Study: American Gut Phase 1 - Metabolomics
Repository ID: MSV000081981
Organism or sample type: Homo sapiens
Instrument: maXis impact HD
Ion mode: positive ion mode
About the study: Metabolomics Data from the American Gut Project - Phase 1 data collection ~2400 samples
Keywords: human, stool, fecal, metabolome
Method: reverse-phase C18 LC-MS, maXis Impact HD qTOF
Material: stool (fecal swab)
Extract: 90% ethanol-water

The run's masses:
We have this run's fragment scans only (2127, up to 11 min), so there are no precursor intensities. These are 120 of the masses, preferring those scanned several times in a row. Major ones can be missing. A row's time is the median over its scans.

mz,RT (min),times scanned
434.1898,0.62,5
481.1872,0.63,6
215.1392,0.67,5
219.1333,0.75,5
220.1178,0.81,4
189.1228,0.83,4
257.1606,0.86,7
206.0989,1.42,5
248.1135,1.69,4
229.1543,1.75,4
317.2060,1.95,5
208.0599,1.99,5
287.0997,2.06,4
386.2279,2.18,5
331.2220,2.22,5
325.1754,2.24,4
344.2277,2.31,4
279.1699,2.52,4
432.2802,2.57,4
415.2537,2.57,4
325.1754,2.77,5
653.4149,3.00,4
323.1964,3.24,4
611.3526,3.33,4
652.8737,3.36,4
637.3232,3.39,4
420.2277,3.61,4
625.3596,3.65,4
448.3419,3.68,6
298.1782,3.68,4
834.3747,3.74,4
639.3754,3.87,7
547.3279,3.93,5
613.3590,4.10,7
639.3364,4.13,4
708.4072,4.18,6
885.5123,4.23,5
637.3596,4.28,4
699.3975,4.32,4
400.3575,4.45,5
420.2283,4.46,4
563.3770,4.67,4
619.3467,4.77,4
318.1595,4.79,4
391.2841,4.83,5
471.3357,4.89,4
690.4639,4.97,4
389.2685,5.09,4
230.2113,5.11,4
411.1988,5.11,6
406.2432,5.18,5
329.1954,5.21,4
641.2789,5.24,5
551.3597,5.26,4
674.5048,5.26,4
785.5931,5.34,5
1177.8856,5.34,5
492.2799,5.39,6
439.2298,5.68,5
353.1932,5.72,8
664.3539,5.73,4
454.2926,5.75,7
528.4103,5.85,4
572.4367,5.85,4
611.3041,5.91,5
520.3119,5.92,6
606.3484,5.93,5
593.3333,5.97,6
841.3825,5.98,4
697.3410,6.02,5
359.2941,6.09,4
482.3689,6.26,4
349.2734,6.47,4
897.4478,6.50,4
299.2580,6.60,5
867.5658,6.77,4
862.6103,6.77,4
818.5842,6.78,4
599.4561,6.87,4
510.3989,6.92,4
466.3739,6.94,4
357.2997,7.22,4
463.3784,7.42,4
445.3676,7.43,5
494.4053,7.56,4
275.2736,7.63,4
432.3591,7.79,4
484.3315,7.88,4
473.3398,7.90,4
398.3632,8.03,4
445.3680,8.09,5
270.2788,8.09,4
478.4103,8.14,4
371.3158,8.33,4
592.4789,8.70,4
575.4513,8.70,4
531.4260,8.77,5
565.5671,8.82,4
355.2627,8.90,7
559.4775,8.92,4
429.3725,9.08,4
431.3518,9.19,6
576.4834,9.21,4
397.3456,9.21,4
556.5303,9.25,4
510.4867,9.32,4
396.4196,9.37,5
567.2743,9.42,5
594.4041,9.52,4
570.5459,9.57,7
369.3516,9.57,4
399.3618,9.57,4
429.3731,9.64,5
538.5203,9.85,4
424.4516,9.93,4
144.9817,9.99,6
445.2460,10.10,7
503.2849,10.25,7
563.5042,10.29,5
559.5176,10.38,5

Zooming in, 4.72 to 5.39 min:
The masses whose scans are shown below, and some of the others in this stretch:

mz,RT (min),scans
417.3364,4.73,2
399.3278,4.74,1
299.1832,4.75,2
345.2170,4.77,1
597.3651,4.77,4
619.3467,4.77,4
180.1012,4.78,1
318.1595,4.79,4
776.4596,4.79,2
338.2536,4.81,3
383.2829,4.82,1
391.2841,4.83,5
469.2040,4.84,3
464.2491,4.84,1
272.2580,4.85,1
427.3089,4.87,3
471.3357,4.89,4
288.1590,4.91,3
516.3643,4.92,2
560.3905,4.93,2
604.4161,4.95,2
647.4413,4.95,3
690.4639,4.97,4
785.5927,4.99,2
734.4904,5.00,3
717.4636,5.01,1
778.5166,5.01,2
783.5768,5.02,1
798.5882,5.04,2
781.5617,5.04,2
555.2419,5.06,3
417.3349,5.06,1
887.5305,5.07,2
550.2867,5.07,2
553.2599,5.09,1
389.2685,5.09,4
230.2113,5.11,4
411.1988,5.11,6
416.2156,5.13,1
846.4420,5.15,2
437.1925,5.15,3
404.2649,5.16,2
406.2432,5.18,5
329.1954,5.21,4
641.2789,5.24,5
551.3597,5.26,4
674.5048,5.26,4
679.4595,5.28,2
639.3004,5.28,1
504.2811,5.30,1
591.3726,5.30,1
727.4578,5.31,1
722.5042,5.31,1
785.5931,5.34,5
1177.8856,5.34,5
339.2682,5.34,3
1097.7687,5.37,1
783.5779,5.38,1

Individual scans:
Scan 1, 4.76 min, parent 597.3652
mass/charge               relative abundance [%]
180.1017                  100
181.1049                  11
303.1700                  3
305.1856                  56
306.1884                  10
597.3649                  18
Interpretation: [M+H]+ of C33H48N4O6, probably Stercobilinogen, CCC1C(=O)NC(Cc2[nH]c(Cc3[nH]c(CC4NC(=O)C(C)C4CC)c(C)c3CCC(=O)O)c(CCC(=O)O)c2C)C1C.
Peaks:
m/z 180.1017 C10H14NO2+
m/z 305.1856 C17H25N2O3+
m/z 597.3649 precursor
Candidates for C33H48N4O6 [M+H]+, with the chance of each:
Stercobilinogen, CCC1C(=O)NC(Cc2[nH]c(Cc3[nH]c(CC4NC(=O)C(C)C4CC)c(C)c3CCC(=O)O)c(CCC(=O)O)c2C)C1C, p=72%
not listed, p=28%

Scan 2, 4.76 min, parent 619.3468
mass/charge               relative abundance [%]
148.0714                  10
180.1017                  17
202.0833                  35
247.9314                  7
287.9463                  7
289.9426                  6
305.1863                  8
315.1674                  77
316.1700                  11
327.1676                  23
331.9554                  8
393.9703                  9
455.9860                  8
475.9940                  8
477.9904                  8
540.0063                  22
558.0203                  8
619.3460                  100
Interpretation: Comes out with scan 1, and the two masses fit one molecule, C33H48N4O6, as [M+H]+ there and [M+Na]+ here. Tentatively Stercobilinogen, CCC1C(=O)NC(Cc2[nH]c(Cc3[nH]c(CC4NC(=O)C(C)C4CC)c(C)c3CCC(=O)O)c(CCC(=O)O)c2C)C1C (C33H48N4O6, [M+Na]+).
Peaks:
m/z 148.0714 C4H10N3O3+
m/z 180.1017 C10H14NO2+
m/z 202.0833 C10H13NNaO2+
m/z 315.1674 C16H24N2NaO3+
m/z 619.3460 precursor
Candidates for C33H48N4O6 [M+Na]+, with the chance of each:
Stercobilinogen, CCC1C(=O)NC(Cc2[nH]c(Cc3[nH]c(CC4NC(=O)C(C)C4CC)c(C)c3CCC(=O)O)c(CCC(=O)O)c2C)C1C, p=68%
not listed, p=32%

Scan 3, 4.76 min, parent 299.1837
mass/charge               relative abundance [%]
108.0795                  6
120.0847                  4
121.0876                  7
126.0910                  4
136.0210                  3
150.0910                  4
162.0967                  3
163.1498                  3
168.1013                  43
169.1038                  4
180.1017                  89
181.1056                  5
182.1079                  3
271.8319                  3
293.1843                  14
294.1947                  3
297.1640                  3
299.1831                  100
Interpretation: Best ion formula, uncertain: C16H27O5+. This scan alone may not settle the call. Much of the strong signal is not assigned to this ion.

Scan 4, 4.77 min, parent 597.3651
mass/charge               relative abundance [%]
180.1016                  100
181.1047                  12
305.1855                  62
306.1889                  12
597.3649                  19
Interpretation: [M+H]+ of C33H48N4O6, probably Stercobilinogen, CCC1C(=O)NC(Cc2[nH]c(Cc3[nH]c(CC4NC(=O)C(C)C4CC)c(C)c3CCC(=O)O)c(CCC(=O)O)c2C)C1C.
Peaks:
m/z 180.1016 C10H14NO2+
m/z 305.1855 C17H25N2O3+
m/z 597.3649 precursor
Candidates for C33H48N4O6 [M+H]+, with the chance of each:
Stercobilinogen, CCC1C(=O)NC(Cc2[nH]c(Cc3[nH]c(CC4NC(=O)C(C)C4CC)c(C)c3CCC(=O)O)c(CCC(=O)O)c2C)C1C, p=72%
not listed, p=28%

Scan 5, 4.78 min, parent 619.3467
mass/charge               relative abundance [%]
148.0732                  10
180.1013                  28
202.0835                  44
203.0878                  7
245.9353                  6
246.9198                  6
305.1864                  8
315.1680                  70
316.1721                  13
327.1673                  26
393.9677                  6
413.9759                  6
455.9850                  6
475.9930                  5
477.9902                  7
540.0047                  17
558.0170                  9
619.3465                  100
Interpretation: Elutes with scan 1, and together they fit one molecule, C33H48N4O6, as [M+H]+ there and [M+Na]+ here. Tentatively Stercobilinogen, CCC1C(=O)NC(Cc2[nH]c(Cc3[nH]c(CC4NC(=O)C(C)C4CC)c(C)c3CCC(=O)O)c(CCC(=O)O)c2C)C1C (C33H48N4O6, [M+Na]+).
Peaks:
m/z 148.0732 C7H11NNaO+
m/z 180.1013 C10H14NO2+
m/z 202.0835 C10H13NNaO2+
m/z 327.1673 C17H24N2NaO3+
m/z 619.3465 precursor
Candidates for C33H48N4O6 [M+Na]+, with the chance of each:
Stercobilinogen, CCC1C(=O)NC(Cc2[nH]c(Cc3[nH]c(CC4NC(=O)C(C)C4CC)c(C)c3CCC(=O)O)c(CCC(=O)O)c2C)C1C, p=68%
not listed, p=32%

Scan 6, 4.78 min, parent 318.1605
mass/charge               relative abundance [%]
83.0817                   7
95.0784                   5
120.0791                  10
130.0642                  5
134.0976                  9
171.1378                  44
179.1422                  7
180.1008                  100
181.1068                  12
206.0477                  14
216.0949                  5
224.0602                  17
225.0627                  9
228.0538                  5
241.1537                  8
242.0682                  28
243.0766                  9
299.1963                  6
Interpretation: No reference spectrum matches. Tentative formulas, best first: C18H25NO2P+ 0.23.

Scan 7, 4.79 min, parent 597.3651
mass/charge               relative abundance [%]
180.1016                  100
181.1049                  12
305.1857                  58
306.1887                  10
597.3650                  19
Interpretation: [M+H]+ of C33H48N4O6, probably Stercobilinogen, CCC1C(=O)NC(Cc2[nH]c(Cc3[nH]c(CC4NC(=O)C(C)C4CC)c(C)c3CCC(=O)O)c(CCC(=O)O)c2C)C1C.
Peaks:
m/z 180.1016 C10H14NO2+
m/z 305.1857 C17H25N2O3+
m/z 597.3650 precursor
Candidates for C33H48N4O6 [M+H]+, with the chance of each:
Stercobilinogen, CCC1C(=O)NC(Cc2[nH]c(Cc3[nH]c(CC4NC(=O)C(C)C4CC)c(C)c3CCC(=O)O)c(CCC(=O)O)c2C)C1C, p=72%
not listed, p=28%

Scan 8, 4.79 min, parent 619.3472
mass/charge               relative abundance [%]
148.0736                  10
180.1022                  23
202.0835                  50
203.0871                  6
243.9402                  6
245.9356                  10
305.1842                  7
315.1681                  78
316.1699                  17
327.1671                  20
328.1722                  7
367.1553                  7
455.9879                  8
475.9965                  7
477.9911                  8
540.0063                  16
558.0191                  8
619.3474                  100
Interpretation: Appears at about the same time as scan 1, and together they fit one molecule, C33H48N4O6, as [M+H]+ there and [M+Na]+ here. Tentatively Stercobilinogen, CCC1C(=O)NC(Cc2[nH]c(Cc3[nH]c(CC4NC(=O)C(C)C4CC)c(C)c3CCC(=O)O)c(CCC(=O)O)c2C)C1C (C33H48N4O6, [M+Na]+).
Peaks:
m/z 148.0736 C7H11NNaO+
m/z 180.1022 C10H14NO2+
m/z 202.0835 C10H13NNaO2+
m/z 619.3474 precursor
Candidates for C33H48N4O6 [M+Na]+, with the chance of each:
Stercobilinogen, CCC1C(=O)NC(Cc2[nH]c(Cc3[nH]c(CC4NC(=O)C(C)C4CC)c(C)c3CCC(=O)O)c(CCC(=O)O)c2C)C1C, p=68%
not listed, p=32%

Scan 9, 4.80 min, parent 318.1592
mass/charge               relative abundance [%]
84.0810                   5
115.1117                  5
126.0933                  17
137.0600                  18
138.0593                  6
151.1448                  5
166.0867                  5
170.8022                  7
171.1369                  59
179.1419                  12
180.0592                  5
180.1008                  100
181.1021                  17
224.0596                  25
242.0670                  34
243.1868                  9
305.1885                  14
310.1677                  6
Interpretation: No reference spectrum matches. Formula: undetermined. By mass alone: 137.0600 C8H9O2+, 115.1117 C7H15O+.

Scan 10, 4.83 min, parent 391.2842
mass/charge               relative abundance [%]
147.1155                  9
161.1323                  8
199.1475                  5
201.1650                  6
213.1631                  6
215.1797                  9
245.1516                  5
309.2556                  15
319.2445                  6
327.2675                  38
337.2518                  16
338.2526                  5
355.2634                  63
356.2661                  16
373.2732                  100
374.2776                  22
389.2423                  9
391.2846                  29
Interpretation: Tentatively 12-Ketolithocholic acid, CC(CCC(=O)O)C1CCC2C3CCC4CC(O)CCC4(C)C3CC(=O)C12C (C24H38O4, [M+H]+). Class: Steroids and steroid derivatives.
Peaks:
m/z 147.1155 C11H15+
m/z 161.1323 C12H17+
m/z 199.1475 C15H19+ (loss of C9H20O4)
m/z 213.1631 C16H21+ (loss of C8H18O4)
m/z 215.1797 C16H23+ (loss of C8H16O4)
m/z 245.1516 C16H21O2+ (loss of C8H18O2)
m/z 309.2556 C23H33+
m/z 327.2675 C23H35O+ (loss of CH2O2 + H2O)
m/z 337.2518 C24H33O+ (loss of 3 H2O)
m/z 355.2634 C24H35O2+ (loss of 2 H2O)
m/z 373.2732 C24H37O3+ (loss of H2O)
m/z 391.2846 precursor
Candidates for C24H38O4 [M+H]+, with the chance of each:
12-Ketolithocholic acid, CC(CCC(=O)O)C1CCC2C3CCC4CC(O)CCC4(C)C3CC(=O)C12C, p=59%
CC(CCC(=O)O)C1CCC2C3CCC4CCCCC4(C)C3C(=O)C(O)C12C, p=7%
3beta-Hydroxy-11-oxo-5beta-cholan-24-oic Acid, CC(CCC(=O)O)C1CCC2C3CCC4CC(O)CCC4(C)C3C(=O)CC12C, p=4%
3a,7k-chenodeoxy-cholic-acid, CC(CCC(=O)O)C1CCC2C3C(=O)CC4CC(O)CCC4(C)C3CCC12C, p=4%
7beta-Hydroxy-12-oxo-5beta-cholan-24-oic Acid, CC(CCC(=O)O)C1CCC2C3C(O)CC4CCCCC4(C)C3CC(=O)C12C, p=4%
not listed, p=22%

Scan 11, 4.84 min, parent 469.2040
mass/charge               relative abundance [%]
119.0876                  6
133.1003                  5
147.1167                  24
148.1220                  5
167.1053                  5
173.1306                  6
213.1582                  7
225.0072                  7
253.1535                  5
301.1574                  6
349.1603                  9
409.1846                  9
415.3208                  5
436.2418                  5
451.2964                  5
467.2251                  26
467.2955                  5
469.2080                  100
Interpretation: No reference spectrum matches. Formula: undetermined. By mass alone: 147.1167 C11H15+, 133.1003 C10H13+.

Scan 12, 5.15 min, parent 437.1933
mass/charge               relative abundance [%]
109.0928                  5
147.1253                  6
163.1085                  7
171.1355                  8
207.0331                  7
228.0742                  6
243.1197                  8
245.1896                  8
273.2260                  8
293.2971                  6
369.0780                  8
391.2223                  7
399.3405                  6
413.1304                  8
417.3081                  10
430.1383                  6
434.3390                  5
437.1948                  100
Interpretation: Best ion formula, uncertain: C24H30NaO6+.

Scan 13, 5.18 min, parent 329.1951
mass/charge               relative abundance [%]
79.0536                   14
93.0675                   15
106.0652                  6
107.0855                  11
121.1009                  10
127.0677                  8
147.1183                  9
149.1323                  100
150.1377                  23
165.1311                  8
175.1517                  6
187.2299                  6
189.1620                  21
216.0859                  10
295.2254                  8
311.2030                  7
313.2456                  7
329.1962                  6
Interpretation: Likely formula C17H28O6 ([M+H]+, ion C17H29O6+). This scan alone may not settle the call.
Peaks:
m/z 79.0536 C6H7+
m/z 107.0855 C8H11+
m/z 121.1009 C9H13+
m/z 149.1323 C11H17+ (loss of C6H12O6)
m/z 329.1962 precursor

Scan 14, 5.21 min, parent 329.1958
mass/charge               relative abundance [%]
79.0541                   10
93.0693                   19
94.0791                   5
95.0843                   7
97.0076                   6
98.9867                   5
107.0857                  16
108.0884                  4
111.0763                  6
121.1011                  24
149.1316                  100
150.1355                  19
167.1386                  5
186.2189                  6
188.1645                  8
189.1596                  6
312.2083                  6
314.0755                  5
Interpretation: Likely formula C17H28O6 ([M+H]+, ion C17H29O6+). This scan alone may not settle the call.
Peaks:
m/z 79.0541 C6H7+
m/z 93.0693 C7H9+
m/z 95.0843 C7H11+
m/z 107.0857 C8H11+
m/z 121.1011 C9H13+
m/z 149.1316 C11H17+ (loss of C6H12O6)

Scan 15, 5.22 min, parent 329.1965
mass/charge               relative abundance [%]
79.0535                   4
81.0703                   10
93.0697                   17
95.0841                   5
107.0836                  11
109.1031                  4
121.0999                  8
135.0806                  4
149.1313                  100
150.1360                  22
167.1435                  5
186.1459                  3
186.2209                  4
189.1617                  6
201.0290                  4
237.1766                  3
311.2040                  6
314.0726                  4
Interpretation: Likely formula C17H28O6 ([M+H]+, ion C17H29O6+). This scan alone may not settle the call.
Peaks:
m/z 81.0703 C6H9+
m/z 93.0697 C7H9+
m/z 121.0999 C9H13+
m/z 149.1313 C11H17+ (loss of C6H12O6)
m/z 167.1435 C11H19O+ (loss of C6H10O5)

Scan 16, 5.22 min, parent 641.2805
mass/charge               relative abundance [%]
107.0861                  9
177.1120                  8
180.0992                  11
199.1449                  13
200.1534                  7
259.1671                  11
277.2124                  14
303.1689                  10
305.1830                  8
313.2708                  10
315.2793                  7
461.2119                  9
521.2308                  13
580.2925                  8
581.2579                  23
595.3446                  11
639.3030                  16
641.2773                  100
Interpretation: Best ion formula, uncertain: C29H46NaO14+. This scan alone may not settle the call.
Peaks:
m/z 107.0861 C8H11+
m/z 177.1120 C8H17O4+
m/z 277.2124 C16H30NaO2+
m/z 461.2119 C23H34NaO8+ (loss of C6H12O6)
m/z 641.2773 precursor

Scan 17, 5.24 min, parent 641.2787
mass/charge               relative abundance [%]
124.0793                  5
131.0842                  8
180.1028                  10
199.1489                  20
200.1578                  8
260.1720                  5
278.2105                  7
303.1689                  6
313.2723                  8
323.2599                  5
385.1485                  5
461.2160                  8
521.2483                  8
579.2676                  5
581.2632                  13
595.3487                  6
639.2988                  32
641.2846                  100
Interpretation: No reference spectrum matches. Formula: undetermined. Precursor loses C6H12O6 to 461.2160. By mass alone: 131.0842 C10H11+.

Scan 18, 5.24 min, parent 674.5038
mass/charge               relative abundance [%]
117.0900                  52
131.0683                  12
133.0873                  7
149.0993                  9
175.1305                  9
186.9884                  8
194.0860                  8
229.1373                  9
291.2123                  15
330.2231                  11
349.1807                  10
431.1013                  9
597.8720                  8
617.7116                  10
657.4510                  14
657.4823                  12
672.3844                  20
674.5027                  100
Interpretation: Best ion formula, uncertain: C33H72NO12+. This scan alone may not settle the call.

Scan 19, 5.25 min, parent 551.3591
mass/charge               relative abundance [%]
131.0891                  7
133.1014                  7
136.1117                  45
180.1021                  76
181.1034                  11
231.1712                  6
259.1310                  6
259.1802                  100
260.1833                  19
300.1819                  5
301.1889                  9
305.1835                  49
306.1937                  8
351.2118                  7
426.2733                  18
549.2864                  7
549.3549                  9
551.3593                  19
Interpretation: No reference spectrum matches. Formula: undetermined. By mass alone: 136.1117 C9H14N+, 133.1014 C10H13+.

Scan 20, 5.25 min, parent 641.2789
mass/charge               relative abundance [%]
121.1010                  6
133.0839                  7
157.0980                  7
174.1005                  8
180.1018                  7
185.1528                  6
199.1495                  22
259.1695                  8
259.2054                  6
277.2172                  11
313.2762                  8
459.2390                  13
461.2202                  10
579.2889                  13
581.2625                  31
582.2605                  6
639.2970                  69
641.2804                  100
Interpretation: Best ion formula, uncertain: C29H46NaO14+. This scan alone may not settle the call.

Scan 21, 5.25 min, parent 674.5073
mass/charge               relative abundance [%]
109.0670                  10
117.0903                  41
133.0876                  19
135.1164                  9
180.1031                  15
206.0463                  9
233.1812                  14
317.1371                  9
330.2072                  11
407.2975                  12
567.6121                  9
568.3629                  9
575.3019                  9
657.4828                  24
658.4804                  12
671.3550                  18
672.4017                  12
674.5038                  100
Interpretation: Best ion formula, uncertain: C33H72NO12+. This scan alone may not settle the call.

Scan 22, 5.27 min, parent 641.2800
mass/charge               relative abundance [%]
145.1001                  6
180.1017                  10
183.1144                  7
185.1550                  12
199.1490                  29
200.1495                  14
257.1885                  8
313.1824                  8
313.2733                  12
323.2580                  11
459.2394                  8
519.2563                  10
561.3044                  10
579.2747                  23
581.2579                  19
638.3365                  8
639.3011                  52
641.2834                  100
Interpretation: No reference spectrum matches. Formula: undetermined. Precursor loses C2H4O2 to 581.2579. By mass alone: 145.1001 C11H13+.

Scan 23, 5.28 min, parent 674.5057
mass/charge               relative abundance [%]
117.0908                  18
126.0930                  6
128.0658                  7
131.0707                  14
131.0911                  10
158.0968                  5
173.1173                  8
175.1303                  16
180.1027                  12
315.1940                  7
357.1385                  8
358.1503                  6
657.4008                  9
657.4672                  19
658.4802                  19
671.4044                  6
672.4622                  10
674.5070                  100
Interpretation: Best ion formula, uncertain: C33H72NO12+. This scan alone may not settle the call.

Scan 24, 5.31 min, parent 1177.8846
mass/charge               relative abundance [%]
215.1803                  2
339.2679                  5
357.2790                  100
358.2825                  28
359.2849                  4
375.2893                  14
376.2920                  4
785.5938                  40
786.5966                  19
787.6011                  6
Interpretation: Best ion formula, uncertain: C71H122N2O9P+. This scan alone may not settle the call.
Peaks:
m/z 339.2679 C24H35O+
m/z 357.2790 C24H37O2+

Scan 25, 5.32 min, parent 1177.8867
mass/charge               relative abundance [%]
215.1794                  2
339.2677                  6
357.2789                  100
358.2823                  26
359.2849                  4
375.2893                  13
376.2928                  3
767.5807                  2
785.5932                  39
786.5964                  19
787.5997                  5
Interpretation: Best ion formula, uncertain: C71H122N2O9P+. This scan alone may not settle the call.
Peaks:
m/z 339.2677 C24H35O+
m/z 357.2789 C24H37O2+

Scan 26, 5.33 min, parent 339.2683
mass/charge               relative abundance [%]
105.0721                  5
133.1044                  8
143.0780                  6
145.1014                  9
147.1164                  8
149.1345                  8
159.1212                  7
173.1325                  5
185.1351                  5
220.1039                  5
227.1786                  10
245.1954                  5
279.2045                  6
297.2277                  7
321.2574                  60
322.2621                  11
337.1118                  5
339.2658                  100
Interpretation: Best ion formula, uncertain: C24H35O+.
Peaks:
m/z 145.1014 C11H13+ (loss of C13H22O)
m/z 147.1164 C11H15+ (loss of C13H20O)
m/z 173.1325 C13H17+ (loss of C11H18O)
m/z 227.1786 C17H23+ (loss of C7H12O)
m/z 321.2574 C24H33+ (loss of H2O)
m/z 339.2658 precursor
Candidates for C24H34O [M+H]+, with the chance of each:
CC12CCC3C(CCC4CC(=C5C=CC=C5)CCC43C)C1CCC2O, p=10%
not listed, p=90%

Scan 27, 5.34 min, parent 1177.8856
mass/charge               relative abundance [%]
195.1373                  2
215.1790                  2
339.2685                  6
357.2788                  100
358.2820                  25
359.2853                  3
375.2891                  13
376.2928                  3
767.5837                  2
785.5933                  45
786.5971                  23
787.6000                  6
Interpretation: Best ion formula, uncertain: C71H122N2O9P+. This scan alone may not settle the call.
Peaks:
m/z 339.2685 C24H35O+
m/z 357.2788 C24H37O2+

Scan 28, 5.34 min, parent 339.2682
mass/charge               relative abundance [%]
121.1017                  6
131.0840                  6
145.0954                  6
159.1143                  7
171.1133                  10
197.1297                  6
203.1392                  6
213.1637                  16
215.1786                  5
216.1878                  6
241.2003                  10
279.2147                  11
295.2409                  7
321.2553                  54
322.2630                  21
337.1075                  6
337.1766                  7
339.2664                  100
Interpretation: Best ion formula, uncertain: C24H35O+.
Peaks:
m/z 121.1017 C9H13+
m/z 213.1637 C16H21+ (loss of C8H14O)
m/z 215.1786 C16H23+ (loss of C8H12O)
m/z 216.1878 C16H24+•
m/z 295.2409 C22H31+ (loss of C2H4O)
m/z 321.2553 C24H33+ (loss of H2O)
m/z 322.2630 C24H34+•
m/z 339.2664 precursor
Candidates for C24H34O [M+H]+, with the chance of each:
CC12CCC3C(CCC4CC(=C5C=CC=C5)CCC43C)C1CCC2O, p=14%
C=C1C=C2CCC3C(CCC4(C)C3CCC43CCC(=O)C3)C2(C)CC1, p=4%
C=C1CCCCC1=CC=C1CCCC2(C)C1CCC2C(C)C=CC=O, p=3%
not listed, p=79%

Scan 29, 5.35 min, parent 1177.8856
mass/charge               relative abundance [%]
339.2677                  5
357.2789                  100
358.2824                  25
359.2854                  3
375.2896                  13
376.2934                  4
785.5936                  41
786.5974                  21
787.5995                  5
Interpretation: Best ion formula, uncertain: C71H122N2O9P+. This scan alone may not settle the call.
Peaks:
m/z 339.2677 C24H35O+
m/z 357.2789 C24H37O2+

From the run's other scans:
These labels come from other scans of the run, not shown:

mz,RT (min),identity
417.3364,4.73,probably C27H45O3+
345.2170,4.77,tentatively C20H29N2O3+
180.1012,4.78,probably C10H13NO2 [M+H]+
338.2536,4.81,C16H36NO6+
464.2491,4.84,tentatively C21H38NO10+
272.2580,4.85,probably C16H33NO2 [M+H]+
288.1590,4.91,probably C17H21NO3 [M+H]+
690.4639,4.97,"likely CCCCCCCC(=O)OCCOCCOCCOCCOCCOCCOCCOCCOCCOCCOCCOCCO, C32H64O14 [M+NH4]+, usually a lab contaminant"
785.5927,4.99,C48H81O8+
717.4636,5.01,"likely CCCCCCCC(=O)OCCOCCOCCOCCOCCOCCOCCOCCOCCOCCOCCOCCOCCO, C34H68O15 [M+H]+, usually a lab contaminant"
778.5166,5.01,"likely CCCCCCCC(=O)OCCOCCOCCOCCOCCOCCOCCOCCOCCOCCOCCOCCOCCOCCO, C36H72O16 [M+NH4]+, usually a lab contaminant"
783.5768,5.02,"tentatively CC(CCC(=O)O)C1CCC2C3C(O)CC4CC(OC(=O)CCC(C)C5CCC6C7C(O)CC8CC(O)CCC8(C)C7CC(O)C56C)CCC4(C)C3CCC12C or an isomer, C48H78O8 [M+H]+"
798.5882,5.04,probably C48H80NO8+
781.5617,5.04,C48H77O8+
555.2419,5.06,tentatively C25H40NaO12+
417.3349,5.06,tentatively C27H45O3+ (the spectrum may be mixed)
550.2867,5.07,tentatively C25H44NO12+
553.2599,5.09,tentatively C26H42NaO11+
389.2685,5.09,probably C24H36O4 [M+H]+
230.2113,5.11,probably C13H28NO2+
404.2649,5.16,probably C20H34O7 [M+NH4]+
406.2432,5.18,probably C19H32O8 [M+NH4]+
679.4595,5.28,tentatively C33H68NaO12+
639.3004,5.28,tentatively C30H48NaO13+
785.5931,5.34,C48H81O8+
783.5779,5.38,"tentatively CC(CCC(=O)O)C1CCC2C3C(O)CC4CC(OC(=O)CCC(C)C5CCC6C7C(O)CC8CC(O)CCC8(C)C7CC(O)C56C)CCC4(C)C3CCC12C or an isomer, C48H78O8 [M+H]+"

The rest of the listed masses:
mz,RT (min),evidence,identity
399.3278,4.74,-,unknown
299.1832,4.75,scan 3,tentatively C16H27O5+ (the spectrum may be mixed)
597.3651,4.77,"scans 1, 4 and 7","likely Stercobilinogen, C33H48N4O6 [M+H]+"
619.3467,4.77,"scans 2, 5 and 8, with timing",probably [M+Na]+ of the molecule that gives 597.3651 (likely Stercobilinogen)
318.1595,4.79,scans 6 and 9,unknown
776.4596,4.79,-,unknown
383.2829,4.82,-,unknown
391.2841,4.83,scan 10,"tentatively 12-Ketolithocholic acid, C24H38O4 [M+H]+"
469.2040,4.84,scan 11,unknown
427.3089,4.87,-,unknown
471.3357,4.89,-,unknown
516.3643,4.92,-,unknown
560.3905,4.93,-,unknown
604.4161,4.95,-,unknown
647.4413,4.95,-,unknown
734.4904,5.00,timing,"probably [M+NH4]+ of the molecule that gives 717.4636 (C34H68O15), usually a lab contaminant"
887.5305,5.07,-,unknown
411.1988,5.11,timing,probably [M+Na]+ of the molecule that gives 406.2432 (C19H32O8)
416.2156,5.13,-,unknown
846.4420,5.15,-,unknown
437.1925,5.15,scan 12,tentatively C24H30NaO6+
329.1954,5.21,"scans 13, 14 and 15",probably C17H28O6 [M+H]+
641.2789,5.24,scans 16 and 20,tentatively C29H46NaO14+
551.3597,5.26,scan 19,unknown
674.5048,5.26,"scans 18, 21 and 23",tentatively C33H72NO12+
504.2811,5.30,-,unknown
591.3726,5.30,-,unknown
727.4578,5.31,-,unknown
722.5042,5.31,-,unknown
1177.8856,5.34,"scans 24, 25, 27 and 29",tentatively C71H122N2O9P+
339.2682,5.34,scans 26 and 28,tentatively C24H35O+
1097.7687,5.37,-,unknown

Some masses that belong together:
- At 4.77 min, 2 masses probably come from one molecule, likely Stercobilinogen (C33H48N4O6): 597.3651 [M+H]+ and 619.3467 [M+Na]+.
- At 5.01 min, 2 masses probably come from one molecule, likely CCCCCCCC(=O)OCCOCCOCCOCCOCCOCCOCCOCCOCCOCCOCCOCCOCCO (C34H68O15), usually a lab contaminant: 717.4636 [M+H]+ and 734.4904 [M+NH4]+.
- At 5.18 min, 2 masses probably come from one molecule, C19H32O8: 406.2432 [M+NH4]+ and 411.1988 [M+Na]+.